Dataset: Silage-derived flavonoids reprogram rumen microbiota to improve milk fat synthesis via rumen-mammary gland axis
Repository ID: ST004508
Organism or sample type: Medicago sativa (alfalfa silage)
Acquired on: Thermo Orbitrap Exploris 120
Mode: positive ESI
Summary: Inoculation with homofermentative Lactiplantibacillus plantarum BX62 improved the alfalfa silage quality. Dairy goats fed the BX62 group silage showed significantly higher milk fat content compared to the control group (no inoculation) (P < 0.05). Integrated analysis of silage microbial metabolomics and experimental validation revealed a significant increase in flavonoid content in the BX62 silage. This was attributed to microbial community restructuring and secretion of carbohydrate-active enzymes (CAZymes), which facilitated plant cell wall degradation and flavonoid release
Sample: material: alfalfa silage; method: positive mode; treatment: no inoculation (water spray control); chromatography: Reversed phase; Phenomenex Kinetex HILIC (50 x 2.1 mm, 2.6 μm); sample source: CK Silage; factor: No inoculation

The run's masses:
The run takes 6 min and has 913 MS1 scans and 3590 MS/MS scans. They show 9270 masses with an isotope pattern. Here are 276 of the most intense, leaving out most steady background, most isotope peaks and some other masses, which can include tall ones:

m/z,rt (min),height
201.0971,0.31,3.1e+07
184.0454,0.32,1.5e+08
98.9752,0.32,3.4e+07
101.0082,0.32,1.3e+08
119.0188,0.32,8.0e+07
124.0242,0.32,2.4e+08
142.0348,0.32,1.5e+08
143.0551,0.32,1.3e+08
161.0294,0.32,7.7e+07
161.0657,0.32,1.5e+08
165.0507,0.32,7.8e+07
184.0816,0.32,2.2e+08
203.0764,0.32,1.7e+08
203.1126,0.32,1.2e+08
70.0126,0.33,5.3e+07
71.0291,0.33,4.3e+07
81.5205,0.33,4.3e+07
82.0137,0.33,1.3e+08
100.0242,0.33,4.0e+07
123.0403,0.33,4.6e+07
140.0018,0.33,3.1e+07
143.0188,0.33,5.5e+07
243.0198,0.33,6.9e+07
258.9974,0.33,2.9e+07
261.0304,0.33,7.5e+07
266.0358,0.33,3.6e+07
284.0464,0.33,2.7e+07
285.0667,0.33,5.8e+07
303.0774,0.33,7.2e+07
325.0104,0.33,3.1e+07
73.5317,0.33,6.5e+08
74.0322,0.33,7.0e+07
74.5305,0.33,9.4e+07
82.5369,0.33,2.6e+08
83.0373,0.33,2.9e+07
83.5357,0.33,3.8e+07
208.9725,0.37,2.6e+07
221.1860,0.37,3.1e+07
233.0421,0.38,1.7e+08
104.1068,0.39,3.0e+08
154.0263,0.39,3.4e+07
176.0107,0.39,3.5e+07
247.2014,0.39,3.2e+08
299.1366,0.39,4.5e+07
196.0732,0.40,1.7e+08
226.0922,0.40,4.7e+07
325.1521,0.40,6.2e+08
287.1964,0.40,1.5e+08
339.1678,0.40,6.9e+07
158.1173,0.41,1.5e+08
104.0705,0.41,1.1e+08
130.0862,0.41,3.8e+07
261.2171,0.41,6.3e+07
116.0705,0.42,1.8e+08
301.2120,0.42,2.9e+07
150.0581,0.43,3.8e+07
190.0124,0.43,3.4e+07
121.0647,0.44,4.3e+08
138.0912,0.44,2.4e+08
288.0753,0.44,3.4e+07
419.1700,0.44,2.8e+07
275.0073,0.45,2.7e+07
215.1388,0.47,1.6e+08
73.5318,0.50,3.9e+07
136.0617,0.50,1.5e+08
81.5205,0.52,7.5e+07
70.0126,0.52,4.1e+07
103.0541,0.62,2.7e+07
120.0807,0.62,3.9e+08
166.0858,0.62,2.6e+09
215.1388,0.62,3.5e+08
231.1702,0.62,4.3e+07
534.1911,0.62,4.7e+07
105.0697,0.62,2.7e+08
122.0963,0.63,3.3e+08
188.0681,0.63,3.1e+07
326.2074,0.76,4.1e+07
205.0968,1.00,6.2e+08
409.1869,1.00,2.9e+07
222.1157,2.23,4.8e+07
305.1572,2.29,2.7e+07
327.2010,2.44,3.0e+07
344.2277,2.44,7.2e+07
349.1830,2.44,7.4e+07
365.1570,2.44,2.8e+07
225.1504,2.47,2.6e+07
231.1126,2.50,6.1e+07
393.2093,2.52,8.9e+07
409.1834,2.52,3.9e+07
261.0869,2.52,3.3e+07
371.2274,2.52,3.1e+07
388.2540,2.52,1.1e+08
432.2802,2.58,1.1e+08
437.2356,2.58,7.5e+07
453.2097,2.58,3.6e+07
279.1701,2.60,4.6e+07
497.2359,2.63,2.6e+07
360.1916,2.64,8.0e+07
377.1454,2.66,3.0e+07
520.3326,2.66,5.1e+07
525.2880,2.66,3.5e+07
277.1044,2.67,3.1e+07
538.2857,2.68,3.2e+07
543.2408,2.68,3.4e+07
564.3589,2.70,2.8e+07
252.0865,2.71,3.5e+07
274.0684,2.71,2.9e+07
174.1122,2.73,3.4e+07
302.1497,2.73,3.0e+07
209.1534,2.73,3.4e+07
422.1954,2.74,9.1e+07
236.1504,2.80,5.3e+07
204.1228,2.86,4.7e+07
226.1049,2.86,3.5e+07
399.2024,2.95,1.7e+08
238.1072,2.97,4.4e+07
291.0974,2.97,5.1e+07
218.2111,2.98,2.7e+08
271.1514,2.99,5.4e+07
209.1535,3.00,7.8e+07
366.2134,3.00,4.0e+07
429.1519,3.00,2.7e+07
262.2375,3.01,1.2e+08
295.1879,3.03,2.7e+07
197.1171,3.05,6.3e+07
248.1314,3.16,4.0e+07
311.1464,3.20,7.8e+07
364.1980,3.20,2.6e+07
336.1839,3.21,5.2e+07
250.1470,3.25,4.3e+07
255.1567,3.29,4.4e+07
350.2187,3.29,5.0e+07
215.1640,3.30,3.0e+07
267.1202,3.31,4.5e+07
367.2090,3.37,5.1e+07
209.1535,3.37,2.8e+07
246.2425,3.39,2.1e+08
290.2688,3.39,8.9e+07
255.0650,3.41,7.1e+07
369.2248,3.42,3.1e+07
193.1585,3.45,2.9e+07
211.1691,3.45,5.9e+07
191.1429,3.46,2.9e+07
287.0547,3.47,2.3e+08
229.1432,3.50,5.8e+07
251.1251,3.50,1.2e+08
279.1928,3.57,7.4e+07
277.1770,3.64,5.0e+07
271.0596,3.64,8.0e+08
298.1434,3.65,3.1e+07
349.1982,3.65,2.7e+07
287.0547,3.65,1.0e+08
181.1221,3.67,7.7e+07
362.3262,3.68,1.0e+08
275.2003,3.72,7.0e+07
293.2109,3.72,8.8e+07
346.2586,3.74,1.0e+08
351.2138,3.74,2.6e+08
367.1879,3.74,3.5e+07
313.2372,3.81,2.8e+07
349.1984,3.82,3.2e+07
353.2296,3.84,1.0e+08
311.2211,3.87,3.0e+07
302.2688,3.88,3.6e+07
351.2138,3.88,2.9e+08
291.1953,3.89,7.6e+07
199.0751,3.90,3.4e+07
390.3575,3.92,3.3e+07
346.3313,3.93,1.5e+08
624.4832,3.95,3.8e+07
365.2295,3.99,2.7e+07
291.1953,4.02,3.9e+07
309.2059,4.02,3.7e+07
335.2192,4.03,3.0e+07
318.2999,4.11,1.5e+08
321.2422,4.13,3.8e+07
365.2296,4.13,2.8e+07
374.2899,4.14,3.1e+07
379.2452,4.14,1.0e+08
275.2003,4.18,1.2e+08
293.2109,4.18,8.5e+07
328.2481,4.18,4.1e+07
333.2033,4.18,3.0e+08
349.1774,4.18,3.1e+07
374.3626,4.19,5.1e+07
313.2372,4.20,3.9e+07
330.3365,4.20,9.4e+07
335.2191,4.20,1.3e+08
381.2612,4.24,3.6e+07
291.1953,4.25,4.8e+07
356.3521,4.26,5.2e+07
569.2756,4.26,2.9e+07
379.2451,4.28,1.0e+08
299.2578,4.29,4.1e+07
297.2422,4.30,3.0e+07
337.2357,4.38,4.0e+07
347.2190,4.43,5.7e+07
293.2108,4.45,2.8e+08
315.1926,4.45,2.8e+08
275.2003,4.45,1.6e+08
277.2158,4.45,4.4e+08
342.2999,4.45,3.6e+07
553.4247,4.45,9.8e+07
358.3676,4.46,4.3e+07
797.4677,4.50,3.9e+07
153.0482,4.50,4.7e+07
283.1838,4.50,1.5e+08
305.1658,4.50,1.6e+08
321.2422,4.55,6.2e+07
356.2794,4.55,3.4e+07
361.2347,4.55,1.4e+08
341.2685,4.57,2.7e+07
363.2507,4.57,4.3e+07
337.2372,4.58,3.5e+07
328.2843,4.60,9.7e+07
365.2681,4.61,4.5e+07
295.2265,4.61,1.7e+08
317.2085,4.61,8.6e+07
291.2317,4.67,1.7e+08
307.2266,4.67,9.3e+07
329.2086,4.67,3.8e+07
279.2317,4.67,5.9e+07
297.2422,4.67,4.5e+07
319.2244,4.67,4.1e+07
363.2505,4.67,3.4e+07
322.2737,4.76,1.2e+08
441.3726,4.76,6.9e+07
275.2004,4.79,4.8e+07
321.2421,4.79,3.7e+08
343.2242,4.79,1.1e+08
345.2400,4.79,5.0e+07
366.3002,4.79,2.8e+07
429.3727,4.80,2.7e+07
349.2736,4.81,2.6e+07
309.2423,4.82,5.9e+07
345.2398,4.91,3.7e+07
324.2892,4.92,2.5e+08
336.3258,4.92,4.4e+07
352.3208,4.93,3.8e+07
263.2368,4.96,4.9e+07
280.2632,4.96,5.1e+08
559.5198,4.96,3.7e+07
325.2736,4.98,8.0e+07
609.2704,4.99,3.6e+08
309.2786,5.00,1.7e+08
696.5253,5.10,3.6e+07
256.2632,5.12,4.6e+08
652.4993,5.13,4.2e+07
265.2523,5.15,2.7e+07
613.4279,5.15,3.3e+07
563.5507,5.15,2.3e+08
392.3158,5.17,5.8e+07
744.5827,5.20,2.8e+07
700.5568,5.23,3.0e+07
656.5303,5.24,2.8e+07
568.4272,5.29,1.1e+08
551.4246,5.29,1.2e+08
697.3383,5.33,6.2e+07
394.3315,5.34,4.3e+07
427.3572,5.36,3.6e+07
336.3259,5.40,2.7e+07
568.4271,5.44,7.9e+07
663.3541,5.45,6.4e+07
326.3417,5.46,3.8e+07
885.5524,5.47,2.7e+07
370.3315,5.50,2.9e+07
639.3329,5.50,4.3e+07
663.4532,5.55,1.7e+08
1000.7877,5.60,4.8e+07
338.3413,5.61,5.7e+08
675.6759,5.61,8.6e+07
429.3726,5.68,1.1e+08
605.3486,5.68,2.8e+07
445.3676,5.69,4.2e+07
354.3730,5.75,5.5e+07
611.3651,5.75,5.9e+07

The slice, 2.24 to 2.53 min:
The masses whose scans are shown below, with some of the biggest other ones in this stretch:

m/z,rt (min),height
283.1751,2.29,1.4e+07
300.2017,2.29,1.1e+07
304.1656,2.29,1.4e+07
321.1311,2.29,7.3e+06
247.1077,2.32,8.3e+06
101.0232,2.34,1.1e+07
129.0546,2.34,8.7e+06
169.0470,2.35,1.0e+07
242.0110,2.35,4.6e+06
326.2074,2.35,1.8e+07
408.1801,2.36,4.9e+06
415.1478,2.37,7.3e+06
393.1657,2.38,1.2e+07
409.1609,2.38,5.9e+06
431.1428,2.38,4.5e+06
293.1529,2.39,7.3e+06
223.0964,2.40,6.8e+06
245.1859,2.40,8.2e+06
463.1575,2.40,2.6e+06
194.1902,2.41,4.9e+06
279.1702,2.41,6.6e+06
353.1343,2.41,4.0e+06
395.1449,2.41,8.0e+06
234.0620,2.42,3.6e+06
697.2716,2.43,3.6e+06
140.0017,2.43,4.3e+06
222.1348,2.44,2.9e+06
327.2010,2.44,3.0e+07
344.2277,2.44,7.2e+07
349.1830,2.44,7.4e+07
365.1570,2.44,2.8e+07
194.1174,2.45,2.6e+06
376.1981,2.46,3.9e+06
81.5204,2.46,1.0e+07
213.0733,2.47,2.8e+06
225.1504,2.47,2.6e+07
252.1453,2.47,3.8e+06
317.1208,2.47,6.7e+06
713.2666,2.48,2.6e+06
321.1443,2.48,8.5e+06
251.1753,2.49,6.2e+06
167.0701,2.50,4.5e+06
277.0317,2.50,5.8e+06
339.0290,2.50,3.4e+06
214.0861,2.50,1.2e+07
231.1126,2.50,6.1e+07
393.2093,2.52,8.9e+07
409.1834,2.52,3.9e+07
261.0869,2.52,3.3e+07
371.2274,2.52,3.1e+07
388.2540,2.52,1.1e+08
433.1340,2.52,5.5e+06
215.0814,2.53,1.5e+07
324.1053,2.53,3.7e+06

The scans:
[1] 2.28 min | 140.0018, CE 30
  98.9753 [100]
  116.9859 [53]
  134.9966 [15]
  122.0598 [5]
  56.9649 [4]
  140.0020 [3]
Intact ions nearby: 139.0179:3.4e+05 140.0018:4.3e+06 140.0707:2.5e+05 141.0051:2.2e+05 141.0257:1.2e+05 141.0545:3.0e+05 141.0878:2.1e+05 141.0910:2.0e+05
Likely inorganic or metal-containing ion. Estimated probability 0.80.

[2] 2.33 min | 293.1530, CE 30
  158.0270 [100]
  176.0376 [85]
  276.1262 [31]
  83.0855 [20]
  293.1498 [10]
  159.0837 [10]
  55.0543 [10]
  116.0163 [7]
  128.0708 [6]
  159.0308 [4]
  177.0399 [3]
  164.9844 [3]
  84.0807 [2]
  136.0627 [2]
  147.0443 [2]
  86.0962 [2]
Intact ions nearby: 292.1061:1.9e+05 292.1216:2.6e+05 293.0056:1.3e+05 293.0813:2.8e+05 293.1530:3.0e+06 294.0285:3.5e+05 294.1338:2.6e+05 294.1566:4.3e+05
Ion C12H25N2O4S+, likely [M+NH4]+ of C12H21NO4S; structure open. Estimated probability 0.73.
Peak formulas, by exact mass:
- m/z 55.0543 C4H7+
- m/z 83.0855 C6H11+
- m/z 116.0163 C4H6NOS+ (loss of C8H19NO3)
- m/z 128.0708 C6H10NO2+ (loss of C6H15NO2S)
- m/z 158.0270 C6H8NO2S+
- m/z 159.0837 C8H15OS+ (loss of C4H10N2O3)
- m/z 176.0376 C6H10NO3S+ (loss of C6H15NO)
- m/z 276.1262 C12H22NO4S+ (loss of NH3)
- m/z 293.1498 C12H25N2O4S+ precursor

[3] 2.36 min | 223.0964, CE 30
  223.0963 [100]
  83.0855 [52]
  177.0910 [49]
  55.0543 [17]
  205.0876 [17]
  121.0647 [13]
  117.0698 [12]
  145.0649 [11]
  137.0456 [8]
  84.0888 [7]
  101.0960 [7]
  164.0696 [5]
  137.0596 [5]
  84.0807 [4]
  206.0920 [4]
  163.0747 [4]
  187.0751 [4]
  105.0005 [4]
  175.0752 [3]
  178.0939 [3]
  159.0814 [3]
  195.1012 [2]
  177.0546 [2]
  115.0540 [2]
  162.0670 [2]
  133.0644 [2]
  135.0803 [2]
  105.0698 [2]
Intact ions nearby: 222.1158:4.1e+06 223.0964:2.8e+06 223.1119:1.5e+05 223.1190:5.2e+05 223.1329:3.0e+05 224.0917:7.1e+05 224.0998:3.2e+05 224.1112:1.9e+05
Ion C12H15O4+, likely [M+H]+ of C12H14O4; structure open. Estimated probability 0.97.
Peak formulas, by exact mass:
- m/z 55.0543 C4H7+ (loss of C8H8O4)
- m/z 83.0855 C6H11+ (loss of C6H4O4)
- m/z 115.0540 C9H7+ (loss of C3H8O4)
- m/z 117.0698 C9H9+ (loss of C3H6O4)
- m/z 121.0647 C8H9O+ (loss of C4H6O3)
- m/z 137.0596 C8H9O2+ (loss of C4H6O2)
- m/z 145.0649 C10H9O+ (loss of C2H6O3)
- m/z 159.0814 C11H11O+ (loss of CH2O2 + H2O)
- m/z 163.0747 C10H11O2+ (loss of C2H4O2)
- m/z 175.0752 C11H11O2+ (loss of CH4O2)
- m/z 177.0546 C10H9O3+ (loss of C2H6O)
- m/z 177.0910 C11H13O2+ (loss of CH2O2)
- m/z 187.0751 C12H11O2+ (loss of 2 H2O)
- m/z 195.1012 C11H15O3+ (loss of CO)
- m/z 223.0963 C12H15O4+ precursor

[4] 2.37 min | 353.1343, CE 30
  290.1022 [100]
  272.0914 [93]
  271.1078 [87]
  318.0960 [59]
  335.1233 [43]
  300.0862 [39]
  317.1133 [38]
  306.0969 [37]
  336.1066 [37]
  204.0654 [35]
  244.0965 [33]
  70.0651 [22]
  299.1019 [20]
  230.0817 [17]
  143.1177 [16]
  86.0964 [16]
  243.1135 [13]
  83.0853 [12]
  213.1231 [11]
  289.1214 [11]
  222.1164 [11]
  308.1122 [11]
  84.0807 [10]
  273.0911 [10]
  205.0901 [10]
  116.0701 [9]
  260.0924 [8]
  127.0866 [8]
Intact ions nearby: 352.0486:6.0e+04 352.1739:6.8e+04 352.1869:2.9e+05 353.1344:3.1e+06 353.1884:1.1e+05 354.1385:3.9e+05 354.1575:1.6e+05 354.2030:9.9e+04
Best ion formula, uncertain: C16H21N2O7+. Estimated probability 0.59.
Peak formulas, by exact mass:
- m/z 70.0651 C4H8N+
- m/z 83.0853 C6H11+
- m/z 84.0807 C5H10N+
- m/z 86.0964 C5H12N+
- m/z 116.0701 C5H10NO2+
- m/z 127.0866 C6H11N2O+
- m/z 143.1177 C7H15N2O+
- m/z 204.0654 C11H10NO3+ (loss of C5H11NO4)
- m/z 213.1231 C10H17N2O3+ (loss of C6H4O4)
- m/z 230.0817 C13H12NO3+ (loss of C3H9NO4)
- m/z 243.1135 C14H15N2O2+ (loss of C2H6O5)
- m/z 244.0965 C14H14NO3+ (loss of C2H7NO4)
- m/z 260.0924 C14H14NO4+ (loss of C2H7NO3)
- m/z 271.1078 C15H15N2O3+
- m/z 272.0914 C15H14NO4+
- m/z 290.1022 C15H16NO5+ (loss of CH5NO2)
- m/z 299.1019 C16H15N2O4+ (loss of 3 H2O)
- m/z 300.0862 C16H14NO5+ (loss of 2 H2O + NH3)
- m/z 306.0969 C15H16NO6+ (loss of CH5NO)
- m/z 308.1122 C15H18NO6+ (loss of CH3NO)
- m/z 317.1133 C16H17N2O5+ (loss of 2 H2O)
- m/z 335.1233 C16H19N2O6+ (loss of H2O)

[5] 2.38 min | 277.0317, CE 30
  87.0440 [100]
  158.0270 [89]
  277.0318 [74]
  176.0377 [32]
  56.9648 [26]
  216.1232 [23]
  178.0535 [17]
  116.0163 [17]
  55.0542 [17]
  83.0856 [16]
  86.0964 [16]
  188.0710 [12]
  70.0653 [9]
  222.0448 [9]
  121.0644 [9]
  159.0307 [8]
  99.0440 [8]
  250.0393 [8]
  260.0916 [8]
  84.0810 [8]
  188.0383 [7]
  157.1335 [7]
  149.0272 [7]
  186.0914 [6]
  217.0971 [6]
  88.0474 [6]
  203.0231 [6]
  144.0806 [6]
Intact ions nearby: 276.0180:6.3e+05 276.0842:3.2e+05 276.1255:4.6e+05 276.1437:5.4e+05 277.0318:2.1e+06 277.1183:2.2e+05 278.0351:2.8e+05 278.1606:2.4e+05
Small ions: 121.0644 C8H9O+, 99.0440 C5H7O2+, 87.0440 C4H7O2+, 70.0653 C4H8N+, 55.0542 C4H7+.

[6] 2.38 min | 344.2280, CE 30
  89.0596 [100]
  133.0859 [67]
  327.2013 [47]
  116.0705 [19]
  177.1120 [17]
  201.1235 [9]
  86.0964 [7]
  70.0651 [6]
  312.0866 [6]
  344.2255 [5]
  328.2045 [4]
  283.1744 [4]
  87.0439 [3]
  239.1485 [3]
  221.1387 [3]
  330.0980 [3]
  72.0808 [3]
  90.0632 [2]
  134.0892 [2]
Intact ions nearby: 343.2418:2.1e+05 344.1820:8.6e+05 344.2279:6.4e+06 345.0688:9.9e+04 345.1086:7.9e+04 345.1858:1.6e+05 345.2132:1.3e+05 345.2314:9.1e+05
heptaethylene glycol, OCCOCCOCCOCCOCCOCCOCCO; C14H30O8, [M+NH4]+. No standard was run. Estimated probability 0.94. Likely class: Organooxygen compounds.
Peak formulas, by exact mass:
- m/z 89.0596 C4H9O2+ (piece *CCOCCO)
- m/z 133.0859 C6H13O3+ (piece *CCOCCOCCO)
- m/z 177.1120 C8H17O4+ (piece *CCOCCOCCOCCO)
- m/z 327.2013 C14H31O8+ (loss of NH3)
- m/z 344.2255 C14H34NO8+ precursor
Chance of each structure for C14H30O8 [M+NH4]+:
- heptaethylene glycol, OCCOCCOCCOCCOCCOCCOCCO: 94%
- not listed: 6%

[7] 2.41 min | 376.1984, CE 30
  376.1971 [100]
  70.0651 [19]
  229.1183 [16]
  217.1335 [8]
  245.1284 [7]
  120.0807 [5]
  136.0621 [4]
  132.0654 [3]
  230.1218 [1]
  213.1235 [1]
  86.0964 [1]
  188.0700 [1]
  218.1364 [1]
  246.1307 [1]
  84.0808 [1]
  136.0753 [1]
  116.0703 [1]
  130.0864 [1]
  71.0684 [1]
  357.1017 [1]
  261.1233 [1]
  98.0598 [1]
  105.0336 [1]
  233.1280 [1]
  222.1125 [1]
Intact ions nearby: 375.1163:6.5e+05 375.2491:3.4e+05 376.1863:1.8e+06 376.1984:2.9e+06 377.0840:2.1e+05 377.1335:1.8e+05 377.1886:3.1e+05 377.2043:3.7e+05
Ranked ion formulas (unconfirmed): C18H26N5O4+, score 0.09. Small ions: 136.0621 C5H6N5+, 132.0654 C5H10NO3+, 120.0807 C8H10N+, 86.0964 C5H12N+, 70.0651 C4H8N+. Possible markers: 136.0621 (protonated adenine), 120.0807 (phenylalanine immonium), 70.0651 (proline immonium).

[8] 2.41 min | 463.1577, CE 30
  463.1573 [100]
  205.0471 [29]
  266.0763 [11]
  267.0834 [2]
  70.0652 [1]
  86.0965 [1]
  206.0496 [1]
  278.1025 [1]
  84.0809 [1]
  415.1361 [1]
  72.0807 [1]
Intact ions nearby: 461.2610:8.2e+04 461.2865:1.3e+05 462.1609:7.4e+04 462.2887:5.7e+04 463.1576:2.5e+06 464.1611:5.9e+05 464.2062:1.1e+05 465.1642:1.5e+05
[M+Na]+ of C21H28O10; best candidate, uncertain: COc1cc(C(O)C(CO)Oc2c(OC)cc(C(O)C(O)CO)cc2OC)ccc1O. Estimated probability 0.60.
Peak formulas, by exact mass:
- m/z 205.0471 C9H10NaO4+
- m/z 266.0763 C11H15NaO6+•
- m/z 267.0834 C11H16NaO6+ (loss of C10H12O4)
- m/z 463.1573 C21H28NaO10+ precursor
Chance of each structure for C21H28O10 [M+Na]+:
- COc1cc(C(O)C(CO)Oc2c(OC)cc(C(O)C(O)CO)cc2OC)ccc1O: 60%
- not listed: 40%

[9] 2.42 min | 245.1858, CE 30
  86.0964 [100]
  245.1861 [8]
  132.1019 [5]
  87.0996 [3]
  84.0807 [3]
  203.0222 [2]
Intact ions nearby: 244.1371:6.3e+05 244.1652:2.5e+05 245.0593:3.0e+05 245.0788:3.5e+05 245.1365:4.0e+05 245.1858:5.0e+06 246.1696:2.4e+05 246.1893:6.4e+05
Ion C12H25N2O3+, likely [M+H]+ of C12H24N2O3; structure open. Estimated probability 0.99. Likely class: Carboxylic acids and derivatives.
Peak formulas, by exact mass:
- m/z 86.0964 C5H12N+ (loss of C7H13NO3)
- m/z 132.1019 C6H14NO2+ (loss of C6H11NO)
- m/z 245.1861 C12H25N2O3+ precursor
Chance of each structure for C12H24N2O3 [M+H]+:
- Isoleucylisoleucine, CCC(C)C(N)C(=O)NC(C(=O)O)C(C)CC: 6%
- Leucylleucine, CC(C)CC(N)C(=O)NC(CC(C)C)C(=O)O: 5%
- H-Leu-Ile-OH, CCC(C)C(NC(=O)C(N)CC(C)C)C(=O)O: 5%
- H-Ile-Leu-OH, CCC(C)C(N)C(=O)NC(CC(C)C)C(=O)O: 4%
- not listed: 80%

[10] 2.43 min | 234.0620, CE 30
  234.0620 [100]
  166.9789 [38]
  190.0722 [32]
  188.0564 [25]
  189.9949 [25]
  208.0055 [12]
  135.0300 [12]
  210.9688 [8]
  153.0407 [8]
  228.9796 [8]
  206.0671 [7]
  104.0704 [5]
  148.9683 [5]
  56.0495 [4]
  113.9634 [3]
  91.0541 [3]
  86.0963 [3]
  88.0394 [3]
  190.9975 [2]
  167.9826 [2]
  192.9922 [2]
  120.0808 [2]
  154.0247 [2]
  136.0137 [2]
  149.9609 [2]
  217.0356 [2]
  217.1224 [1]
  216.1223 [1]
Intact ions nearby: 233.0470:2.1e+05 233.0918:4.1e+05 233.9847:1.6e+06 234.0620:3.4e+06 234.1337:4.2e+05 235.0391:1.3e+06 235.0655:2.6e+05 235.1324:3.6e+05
Mass differences fit CO to 206.0671, CO2 to 190.0722, CH2O2 to 188.0564. Small ions: 135.0300 C5H3N4O+, 104.0704 C4H10NO2+, 91.0541 C7H7+, 88.0394 C3H6NO2+, 86.0963 C5H12N+, 56.0495 C3H6N+.

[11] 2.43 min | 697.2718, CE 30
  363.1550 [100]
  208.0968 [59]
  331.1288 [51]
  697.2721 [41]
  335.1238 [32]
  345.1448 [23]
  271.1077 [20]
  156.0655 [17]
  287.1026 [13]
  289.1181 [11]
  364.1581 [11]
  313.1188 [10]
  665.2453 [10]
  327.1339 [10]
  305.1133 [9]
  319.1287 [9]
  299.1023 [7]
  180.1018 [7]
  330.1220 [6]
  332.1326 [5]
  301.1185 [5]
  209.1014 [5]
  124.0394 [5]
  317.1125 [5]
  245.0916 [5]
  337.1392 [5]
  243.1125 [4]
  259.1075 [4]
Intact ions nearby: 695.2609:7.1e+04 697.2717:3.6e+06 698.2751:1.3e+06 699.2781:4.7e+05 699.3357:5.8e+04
Ranked ion formulas (unconfirmed): C34H41N4O12+, score 0.25. Small ions: 156.0655 C7H10NO3+, 124.0394 C6H6NO2+.

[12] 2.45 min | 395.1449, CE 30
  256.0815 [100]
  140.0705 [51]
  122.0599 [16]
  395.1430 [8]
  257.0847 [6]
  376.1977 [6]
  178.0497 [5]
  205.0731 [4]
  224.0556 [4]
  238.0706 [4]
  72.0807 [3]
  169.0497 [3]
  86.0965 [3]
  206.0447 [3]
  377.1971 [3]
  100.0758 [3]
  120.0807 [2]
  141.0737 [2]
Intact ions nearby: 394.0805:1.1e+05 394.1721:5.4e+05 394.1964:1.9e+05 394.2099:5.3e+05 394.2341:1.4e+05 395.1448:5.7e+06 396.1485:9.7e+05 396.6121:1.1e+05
Ranked ion formulas (unconfirmed): C18H23N2O8+, score 0.75. Top candidate: [M+H]+ of C18H22N2O8. Under C18H23N2O8+: assigned ions: 256.0815 C11H14NO6+, 178.0497 C9H8NO3+, 140.0705 C7H10NO2+, 122.0599 C7H8NO+.

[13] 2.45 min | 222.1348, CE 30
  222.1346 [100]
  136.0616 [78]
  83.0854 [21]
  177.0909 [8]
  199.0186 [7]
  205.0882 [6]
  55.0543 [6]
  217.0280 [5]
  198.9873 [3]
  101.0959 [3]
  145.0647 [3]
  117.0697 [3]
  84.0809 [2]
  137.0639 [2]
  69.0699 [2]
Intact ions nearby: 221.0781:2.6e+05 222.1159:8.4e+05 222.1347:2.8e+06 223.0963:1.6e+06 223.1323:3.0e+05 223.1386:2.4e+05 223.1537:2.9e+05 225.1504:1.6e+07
Ranked ion formulas (unconfirmed): C10H16N5O+, score 0.50. Under C10H16N5O+: fragments: 136.0616 C5H6N5+, 101.0959 C6H13O+, 83.0854 C6H11+, 55.0543 C4H7+.

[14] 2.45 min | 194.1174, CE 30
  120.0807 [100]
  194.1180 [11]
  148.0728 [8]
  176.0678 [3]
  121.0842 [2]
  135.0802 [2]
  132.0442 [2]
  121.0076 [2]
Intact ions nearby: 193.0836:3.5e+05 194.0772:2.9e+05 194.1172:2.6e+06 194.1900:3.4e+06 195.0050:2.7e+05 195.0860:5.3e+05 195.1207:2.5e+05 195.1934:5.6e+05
Likely Ethyl L-phenylalanate, CCOC(=O)C(N)Cc1ccccc1 (C11H15NO2, [M+H]+). Estimated probability 0.79. Likely class: Carboxylic acids and derivatives. The spectrum may be mixed.
Peak formulas, by exact mass:
- m/z 120.0807 C8H10N+ phenylalanine immonium
- m/z 194.1180 C11H16NO2+ precursor
Chance of each structure for C11H15NO2 [M+H]+:
- Ethyl L-phenylalanate, CCOC(=O)C(N)Cc1ccccc1: 79%
- not listed: 21%

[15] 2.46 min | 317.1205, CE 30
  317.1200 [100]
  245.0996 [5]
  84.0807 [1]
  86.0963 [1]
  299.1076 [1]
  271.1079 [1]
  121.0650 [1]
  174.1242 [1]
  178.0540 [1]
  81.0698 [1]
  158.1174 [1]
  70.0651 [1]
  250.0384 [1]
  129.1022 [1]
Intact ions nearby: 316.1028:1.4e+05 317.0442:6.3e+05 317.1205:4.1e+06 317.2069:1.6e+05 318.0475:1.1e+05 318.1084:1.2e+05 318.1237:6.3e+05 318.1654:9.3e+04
Ranked ion formulas (unconfirmed): C10H17N6O6+, score 0.75. Top candidate: [M+H]+ of C10H16N6O6. Under C10H17N6O6+: assigned product ions: 245.0996 C7H13N6O4+, 174.1242 C7H16N3O2+, 129.1022 C6H13N2O+, 86.0963 C5H12N+, 84.0807 C5H10N+, 81.0698 C6H9+, 70.0651 C4H8N+.

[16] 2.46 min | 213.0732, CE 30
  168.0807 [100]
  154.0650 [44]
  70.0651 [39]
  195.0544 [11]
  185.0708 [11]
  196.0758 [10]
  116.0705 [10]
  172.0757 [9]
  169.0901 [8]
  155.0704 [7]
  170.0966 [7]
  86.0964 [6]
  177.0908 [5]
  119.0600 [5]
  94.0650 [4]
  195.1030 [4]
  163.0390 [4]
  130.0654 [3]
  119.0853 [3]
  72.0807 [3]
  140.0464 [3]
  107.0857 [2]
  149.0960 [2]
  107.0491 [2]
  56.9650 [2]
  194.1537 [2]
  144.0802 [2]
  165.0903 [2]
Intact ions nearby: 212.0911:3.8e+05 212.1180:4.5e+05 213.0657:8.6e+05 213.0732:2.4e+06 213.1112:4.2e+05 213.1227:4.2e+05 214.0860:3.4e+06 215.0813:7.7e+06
Small ions: 70.0651 C4H8N+. Possible markers: 70.0651 (proline immonium).

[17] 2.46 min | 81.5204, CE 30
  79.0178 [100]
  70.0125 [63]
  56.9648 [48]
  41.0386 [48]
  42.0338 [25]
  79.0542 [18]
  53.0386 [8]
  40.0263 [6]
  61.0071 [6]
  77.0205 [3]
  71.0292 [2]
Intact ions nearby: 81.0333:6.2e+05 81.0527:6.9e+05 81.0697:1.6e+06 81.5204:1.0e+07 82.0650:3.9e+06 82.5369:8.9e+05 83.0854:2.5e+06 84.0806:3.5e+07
No confident match or formula.

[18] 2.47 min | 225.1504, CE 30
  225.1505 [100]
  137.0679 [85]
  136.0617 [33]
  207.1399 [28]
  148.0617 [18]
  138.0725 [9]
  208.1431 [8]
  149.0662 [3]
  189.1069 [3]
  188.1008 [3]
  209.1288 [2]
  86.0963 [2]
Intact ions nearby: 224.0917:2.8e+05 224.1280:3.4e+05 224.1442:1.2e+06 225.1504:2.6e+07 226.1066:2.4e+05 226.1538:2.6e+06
Mass differences fit H2O to 207.1399.

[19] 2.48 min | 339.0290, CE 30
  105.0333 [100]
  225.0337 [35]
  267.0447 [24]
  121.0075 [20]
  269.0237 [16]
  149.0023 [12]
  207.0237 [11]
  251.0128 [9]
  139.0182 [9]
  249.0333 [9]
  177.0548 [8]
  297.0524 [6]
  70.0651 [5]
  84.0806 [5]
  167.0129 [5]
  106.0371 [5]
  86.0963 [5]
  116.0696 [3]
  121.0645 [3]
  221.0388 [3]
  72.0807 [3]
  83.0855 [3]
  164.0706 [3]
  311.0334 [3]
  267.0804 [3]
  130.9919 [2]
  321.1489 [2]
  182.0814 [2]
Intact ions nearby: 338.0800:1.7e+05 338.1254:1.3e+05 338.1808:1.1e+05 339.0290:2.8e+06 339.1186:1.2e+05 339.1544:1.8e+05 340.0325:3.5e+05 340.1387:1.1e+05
Ranked ion formulas (unconfirmed): C13H13N2O5P2+, score 0.10. Small ions: 84.0806 C5H10N+, 70.0651 C4H8N+.

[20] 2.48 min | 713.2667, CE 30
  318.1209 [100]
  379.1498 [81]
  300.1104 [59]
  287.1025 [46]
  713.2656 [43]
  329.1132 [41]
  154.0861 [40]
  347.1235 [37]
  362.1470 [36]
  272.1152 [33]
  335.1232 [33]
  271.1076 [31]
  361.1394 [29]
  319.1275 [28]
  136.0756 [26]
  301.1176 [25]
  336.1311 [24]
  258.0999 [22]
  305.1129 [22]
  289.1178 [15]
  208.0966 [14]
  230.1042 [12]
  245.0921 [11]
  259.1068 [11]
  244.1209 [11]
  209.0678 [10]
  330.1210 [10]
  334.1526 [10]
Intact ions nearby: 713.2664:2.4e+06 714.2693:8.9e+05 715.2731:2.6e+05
Ranked ion formulas (unconfirmed): C34H41N4O13+, score 0.10. Small ions: 154.0861 C8H12NO2+, 136.0756 C8H10NO+. Possible markers: 136.0756 (tyrosine immonium).

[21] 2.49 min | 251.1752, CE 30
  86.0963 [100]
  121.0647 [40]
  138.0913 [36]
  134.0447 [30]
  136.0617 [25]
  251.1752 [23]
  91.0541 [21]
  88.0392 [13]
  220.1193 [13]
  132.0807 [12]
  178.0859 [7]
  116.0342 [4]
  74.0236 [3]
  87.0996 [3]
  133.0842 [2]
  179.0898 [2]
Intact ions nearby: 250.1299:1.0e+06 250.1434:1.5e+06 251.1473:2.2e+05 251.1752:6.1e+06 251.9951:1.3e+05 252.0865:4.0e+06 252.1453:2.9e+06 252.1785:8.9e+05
Ion C14H23N2O2+, likely [M+H]+ of C14H22N2O2; structure open. Estimated probability 0.86.
Peak formulas, by exact mass:
- m/z 86.0963 C5H12N+ (loss of C9H11NO2)
- m/z 88.0392 C3H6NO2+ (loss of C11H17N)
- m/z 91.0541 C7H7+ (loss of C7H16N2O2)
- m/z 121.0647 C8H9O+ (loss of C6H14N2O)
- m/z 132.0807 C9H10N+ (loss of C5H13NO2)
- m/z 138.0913 C8H12NO+ (loss of C6H11NO)
- m/z 178.0859 C10H12NO2+ (loss of C4H11N)
- m/z 251.1752 C14H23N2O2+ precursor

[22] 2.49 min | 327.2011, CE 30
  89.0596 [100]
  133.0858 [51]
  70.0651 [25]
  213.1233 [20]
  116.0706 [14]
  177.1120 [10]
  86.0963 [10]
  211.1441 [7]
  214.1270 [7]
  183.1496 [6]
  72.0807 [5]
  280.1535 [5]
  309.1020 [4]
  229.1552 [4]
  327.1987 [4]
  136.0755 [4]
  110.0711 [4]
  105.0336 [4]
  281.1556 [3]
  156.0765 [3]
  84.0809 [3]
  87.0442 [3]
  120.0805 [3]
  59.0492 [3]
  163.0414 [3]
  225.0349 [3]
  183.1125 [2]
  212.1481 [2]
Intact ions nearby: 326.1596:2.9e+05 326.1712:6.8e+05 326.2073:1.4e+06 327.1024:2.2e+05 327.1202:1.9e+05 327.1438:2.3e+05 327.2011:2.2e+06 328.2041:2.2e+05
Elutes with scan 6, and the two masses fit one molecule, C14H30O8, as [M+NH4]+ there and [M+H]+ here. Without that clue: Small ions: 133.0858 C6H13O3+, 116.0706 C5H10NO2+, 89.0596 C4H9O2+, 86.0963 C5H12N+, 72.0807 C4H10N+, 70.0651 C4H8N+. Possible markers: 133.0858 (polyethylene glycol unit), 89.0596 (polyethylene glycol unit), 70.0651 (proline immonium).

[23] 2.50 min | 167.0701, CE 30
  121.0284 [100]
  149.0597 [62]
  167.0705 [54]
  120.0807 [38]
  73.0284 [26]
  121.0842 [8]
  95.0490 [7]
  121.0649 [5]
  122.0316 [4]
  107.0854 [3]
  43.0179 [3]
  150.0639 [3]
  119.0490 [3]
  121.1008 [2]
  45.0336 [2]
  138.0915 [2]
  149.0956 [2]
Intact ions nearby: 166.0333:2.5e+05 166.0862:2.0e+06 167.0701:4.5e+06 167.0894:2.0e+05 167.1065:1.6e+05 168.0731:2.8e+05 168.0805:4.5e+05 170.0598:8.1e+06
Mass differences fit H2O to 149.0597, C2H6O to 121.0284. Small ions: 121.0649 C8H9O+, 95.0490 C6H7O+, 73.0284 C3H5O2+.

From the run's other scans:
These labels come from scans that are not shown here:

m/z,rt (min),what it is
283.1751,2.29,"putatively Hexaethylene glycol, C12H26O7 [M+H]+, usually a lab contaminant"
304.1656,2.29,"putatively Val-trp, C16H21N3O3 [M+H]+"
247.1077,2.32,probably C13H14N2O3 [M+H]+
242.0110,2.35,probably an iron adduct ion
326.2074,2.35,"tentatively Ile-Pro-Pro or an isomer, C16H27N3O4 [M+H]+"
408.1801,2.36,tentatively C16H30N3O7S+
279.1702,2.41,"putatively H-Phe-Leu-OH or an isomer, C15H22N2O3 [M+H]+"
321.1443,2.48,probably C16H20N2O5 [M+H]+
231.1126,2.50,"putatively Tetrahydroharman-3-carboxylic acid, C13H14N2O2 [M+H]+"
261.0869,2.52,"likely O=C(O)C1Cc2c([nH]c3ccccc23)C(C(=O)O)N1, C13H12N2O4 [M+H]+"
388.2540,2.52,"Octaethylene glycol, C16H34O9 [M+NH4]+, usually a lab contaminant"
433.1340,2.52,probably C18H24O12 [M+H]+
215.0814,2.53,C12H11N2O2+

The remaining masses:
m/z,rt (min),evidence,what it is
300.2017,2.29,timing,"probably [M+NH4]+ of the molecule that gives 283.1751 (putatively Hexaethylene glycol), usually a lab contaminant"
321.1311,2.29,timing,"probably [M+K]+ of the molecule that gives 283.1751 (putatively Hexaethylene glycol), usually a lab contaminant"
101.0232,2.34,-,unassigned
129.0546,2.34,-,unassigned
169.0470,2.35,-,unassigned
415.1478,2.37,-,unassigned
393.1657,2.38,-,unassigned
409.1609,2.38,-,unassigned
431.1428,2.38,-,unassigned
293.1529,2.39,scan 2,probably C12H21NO4S [M+NH4]+
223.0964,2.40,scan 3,probably C12H14O4 [M+H]+
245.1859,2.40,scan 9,probably C12H24N2O3 [M+H]+
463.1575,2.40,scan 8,"tentatively COc1cc(C(O)C(CO)Oc2c(OC)cc(C(O)C(O)CO)cc2OC)ccc1O, C21H28O10 [M+Na]+"
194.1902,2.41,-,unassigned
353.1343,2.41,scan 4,tentatively C16H21N2O7+
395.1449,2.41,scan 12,unassigned
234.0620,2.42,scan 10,unassigned
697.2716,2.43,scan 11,unassigned
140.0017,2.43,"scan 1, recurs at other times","probably an inorganic or metal-containing ion (perhaps background, or a peak's tail)"
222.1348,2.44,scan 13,unassigned
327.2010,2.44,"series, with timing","probably [M+H]+ of the molecule that gives 344.2277 (heptaethylene glycol), usually a lab contaminant"
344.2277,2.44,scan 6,"heptaethylene glycol, C14H30O8 [M+NH4]+, usually a lab contaminant"
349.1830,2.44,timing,"probably [M+Na]+ of the molecule that gives 344.2277 (heptaethylene glycol), usually a lab contaminant"
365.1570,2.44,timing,"probably [M+K]+ of the molecule that gives 344.2277 (heptaethylene glycol), usually a lab contaminant"
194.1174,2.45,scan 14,"likely Ethyl L-phenylalanate, C11H15NO2 [M+H]+ (the spectrum may be mixed)"
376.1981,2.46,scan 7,unassigned
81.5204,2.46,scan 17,unassigned
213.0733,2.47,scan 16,unassigned
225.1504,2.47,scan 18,unassigned
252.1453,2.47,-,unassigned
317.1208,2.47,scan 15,unassigned
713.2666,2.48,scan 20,unassigned
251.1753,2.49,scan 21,probably C14H22N2O2 [M+H]+
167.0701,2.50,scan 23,unassigned
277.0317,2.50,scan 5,unassigned
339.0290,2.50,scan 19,unassigned
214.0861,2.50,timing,probably [M+H-NH3]+ of the molecule that gives 231.1126 (putatively Tetrahydroharman-3-carboxylic acid)
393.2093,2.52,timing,"probably [M+Na]+ of the molecule that gives 388.2540 (Octaethylene glycol), usually a lab contaminant"
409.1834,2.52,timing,"probably [M+K]+ of the molecule that gives 388.2540 (Octaethylene glycol), usually a lab contaminant"
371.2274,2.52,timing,"probably [M+H]+ of the molecule that gives 388.2540 (Octaethylene glycol), usually a lab contaminant"
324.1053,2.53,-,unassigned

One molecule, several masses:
- At 2.29 min, 3 masses probably come from one molecule, putatively Hexaethylene glycol (C12H26O7), usually a lab contaminant: 283.1751 [M+H]+, 300.2017 [M+NH4]+ and 321.1311 [M+K]+.
- At 2.44 min, 4 masses probably come from one molecule, heptaethylene glycol (C14H30O8), usually a lab contaminant: 344.2277 [M+NH4]+, 327.2010 [M+H]+, 349.1830 [M+Na]+ and 365.1570 [M+K]+.
- At 2.50 min, 2 masses probably come from one molecule, putatively Tetrahydroharman-3-carboxylic acid (C13H14N2O2): 231.1126 [M+H]+ and 214.0861 [M+H-NH3]+.
- At 2.52 min, 4 masses probably come from one molecule, Octaethylene glycol (C16H34O9), usually a lab contaminant: 388.2540 [M+NH4]+, 371.2274 [M+H]+, 393.2093 [M+Na]+ and 409.1834 [M+K]+.